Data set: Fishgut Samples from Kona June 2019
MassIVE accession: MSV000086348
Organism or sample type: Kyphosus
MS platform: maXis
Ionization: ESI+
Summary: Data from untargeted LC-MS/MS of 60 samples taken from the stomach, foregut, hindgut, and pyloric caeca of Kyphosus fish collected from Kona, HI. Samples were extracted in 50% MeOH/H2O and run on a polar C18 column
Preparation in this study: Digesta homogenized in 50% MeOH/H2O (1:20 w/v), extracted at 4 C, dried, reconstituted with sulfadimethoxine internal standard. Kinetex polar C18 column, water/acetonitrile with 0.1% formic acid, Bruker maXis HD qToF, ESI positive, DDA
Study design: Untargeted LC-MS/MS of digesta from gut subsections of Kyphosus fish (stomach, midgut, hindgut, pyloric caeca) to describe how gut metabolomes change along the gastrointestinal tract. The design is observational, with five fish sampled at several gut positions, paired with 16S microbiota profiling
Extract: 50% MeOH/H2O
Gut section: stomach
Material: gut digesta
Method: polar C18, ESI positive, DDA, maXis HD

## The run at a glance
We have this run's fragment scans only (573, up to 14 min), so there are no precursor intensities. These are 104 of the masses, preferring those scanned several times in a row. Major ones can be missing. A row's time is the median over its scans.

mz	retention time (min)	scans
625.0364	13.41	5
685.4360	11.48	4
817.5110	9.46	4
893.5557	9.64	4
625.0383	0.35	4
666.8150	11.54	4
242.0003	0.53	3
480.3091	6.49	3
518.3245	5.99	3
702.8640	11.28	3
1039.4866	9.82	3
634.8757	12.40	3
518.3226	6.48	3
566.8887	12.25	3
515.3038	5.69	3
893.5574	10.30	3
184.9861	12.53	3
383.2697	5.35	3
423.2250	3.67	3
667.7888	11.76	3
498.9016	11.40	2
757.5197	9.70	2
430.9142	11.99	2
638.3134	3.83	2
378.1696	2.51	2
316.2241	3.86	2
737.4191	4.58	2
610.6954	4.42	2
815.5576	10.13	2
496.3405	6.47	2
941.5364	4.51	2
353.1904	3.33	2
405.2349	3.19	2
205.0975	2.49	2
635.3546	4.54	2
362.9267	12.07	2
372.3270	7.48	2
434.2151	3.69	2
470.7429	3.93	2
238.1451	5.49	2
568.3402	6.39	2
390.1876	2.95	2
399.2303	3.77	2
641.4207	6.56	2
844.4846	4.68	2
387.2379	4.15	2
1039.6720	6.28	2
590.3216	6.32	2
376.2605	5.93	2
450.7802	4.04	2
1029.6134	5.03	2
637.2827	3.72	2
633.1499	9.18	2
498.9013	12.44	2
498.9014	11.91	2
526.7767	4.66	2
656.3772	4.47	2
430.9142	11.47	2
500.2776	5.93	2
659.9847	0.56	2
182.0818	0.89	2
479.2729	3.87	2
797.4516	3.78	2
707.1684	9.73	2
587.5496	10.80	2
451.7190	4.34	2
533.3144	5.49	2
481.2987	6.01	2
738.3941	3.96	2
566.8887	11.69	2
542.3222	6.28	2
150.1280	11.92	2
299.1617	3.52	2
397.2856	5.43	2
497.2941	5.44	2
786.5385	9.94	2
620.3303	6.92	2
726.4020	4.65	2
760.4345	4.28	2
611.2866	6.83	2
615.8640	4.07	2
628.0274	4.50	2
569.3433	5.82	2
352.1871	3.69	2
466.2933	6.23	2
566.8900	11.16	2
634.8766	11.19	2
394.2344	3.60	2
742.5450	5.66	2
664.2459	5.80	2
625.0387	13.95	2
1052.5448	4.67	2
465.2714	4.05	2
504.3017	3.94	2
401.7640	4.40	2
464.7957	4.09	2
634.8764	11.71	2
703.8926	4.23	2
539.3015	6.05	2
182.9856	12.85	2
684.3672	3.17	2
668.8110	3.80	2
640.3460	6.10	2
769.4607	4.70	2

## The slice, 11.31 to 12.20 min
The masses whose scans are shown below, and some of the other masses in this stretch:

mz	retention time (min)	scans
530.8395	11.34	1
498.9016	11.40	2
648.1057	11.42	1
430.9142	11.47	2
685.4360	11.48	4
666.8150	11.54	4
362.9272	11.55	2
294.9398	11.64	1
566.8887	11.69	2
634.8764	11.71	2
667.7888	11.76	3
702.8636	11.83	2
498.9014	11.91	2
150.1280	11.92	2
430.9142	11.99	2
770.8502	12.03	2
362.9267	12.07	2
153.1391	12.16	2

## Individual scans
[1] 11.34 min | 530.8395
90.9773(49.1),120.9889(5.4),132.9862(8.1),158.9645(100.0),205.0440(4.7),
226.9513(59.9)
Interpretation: Likely salt cluster ion: C5H9O12Cl2Na7K+. Estimated probability 0.85.

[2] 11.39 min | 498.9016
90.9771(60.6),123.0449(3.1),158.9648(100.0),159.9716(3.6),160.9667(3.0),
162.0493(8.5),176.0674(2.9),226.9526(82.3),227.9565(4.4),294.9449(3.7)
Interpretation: Likely salt cluster ion. Estimated probability 0.96.

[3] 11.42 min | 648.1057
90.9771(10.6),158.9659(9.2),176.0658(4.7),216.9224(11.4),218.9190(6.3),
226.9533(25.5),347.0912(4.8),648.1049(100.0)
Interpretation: Likely inorganic or metal-containing ion. Estimated probability 0.80.

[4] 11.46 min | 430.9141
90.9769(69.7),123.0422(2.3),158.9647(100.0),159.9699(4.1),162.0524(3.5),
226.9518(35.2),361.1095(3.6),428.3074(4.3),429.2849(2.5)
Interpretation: Likely salt cluster ion. Estimated probability 0.84.

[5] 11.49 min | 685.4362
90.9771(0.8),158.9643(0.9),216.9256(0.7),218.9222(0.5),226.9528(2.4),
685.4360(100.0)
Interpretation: The ion is C42H63NaO4P+. Another ion of the same compound would help confirm this.

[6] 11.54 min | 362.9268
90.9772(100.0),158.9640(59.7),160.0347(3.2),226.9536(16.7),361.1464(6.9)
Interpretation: Likely salt cluster ion. Estimated probability 0.80.

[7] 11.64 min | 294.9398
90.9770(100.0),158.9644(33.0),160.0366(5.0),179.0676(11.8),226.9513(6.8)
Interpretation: Likely salt cluster ion. Estimated probability 0.80.

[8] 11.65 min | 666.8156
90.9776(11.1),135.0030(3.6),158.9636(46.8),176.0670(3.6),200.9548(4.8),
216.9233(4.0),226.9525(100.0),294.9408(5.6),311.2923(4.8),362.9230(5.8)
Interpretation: Likely inorganic or metal-containing ion. Estimated probability 0.80.

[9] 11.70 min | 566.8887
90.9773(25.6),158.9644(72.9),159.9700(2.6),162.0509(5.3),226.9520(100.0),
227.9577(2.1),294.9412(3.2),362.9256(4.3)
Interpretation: Likely salt cluster ion. Estimated probability 0.80.

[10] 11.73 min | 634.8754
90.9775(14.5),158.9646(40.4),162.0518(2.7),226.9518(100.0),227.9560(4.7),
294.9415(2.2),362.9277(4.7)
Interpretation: Likely salt cluster ion. Estimated probability 0.80.

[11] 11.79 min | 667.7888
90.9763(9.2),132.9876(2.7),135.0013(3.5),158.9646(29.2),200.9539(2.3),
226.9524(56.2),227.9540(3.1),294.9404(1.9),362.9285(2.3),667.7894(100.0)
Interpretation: Likely inorganic or metal-containing ion. Estimated probability 0.80.

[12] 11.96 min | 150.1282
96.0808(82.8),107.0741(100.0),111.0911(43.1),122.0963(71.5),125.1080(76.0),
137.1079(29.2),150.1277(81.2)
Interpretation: The ion is C10H16N+. Estimated probability 1.00.
Annotated peaks:
- m/z 150.1277 precursor
- m/z 122.0963 C8H12N+ (C2H4 lost)
- m/z 107.0741 C7H9N+•
- m/z 96.0808 C6H10N+ (C4H6 lost)

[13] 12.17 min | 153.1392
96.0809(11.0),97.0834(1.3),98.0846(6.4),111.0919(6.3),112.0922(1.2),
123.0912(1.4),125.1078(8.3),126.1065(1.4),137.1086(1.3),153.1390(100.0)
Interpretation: The ion is C9H17N2+. Estimated probability 1.00. Class: Azepanes.
Annotated peaks:
- m/z 153.1390 precursor
- m/z 137.1086 C8H13N2+ (CH4 lost)
- m/z 125.1078 C7H13N2+ (C2H4 lost)
- m/z 123.0912 C7H11N2+ (C2H6 lost)
- m/z 111.0919 C6H11N2+ (C3H6 lost)
- m/z 96.0809 C6H10N+ (C3H7N lost)

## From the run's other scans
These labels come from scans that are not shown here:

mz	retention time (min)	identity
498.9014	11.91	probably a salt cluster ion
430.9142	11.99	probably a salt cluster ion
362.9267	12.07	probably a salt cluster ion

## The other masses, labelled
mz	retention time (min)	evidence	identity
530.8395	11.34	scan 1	probably a salt cluster ion
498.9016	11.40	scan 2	probably a salt cluster ion
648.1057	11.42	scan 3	probably an inorganic or metal-containing ion
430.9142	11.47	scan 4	probably a salt cluster ion
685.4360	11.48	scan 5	probably C42H63NaO4P+
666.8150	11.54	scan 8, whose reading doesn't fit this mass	unlabelled
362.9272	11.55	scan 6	probably a salt cluster ion
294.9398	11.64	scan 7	probably a salt cluster ion
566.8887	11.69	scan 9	probably a salt cluster ion
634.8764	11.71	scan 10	probably a salt cluster ion
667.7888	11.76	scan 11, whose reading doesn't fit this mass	unlabelled
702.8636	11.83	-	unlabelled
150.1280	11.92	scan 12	C10H16N+
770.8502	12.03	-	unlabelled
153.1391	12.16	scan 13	C9H17N2+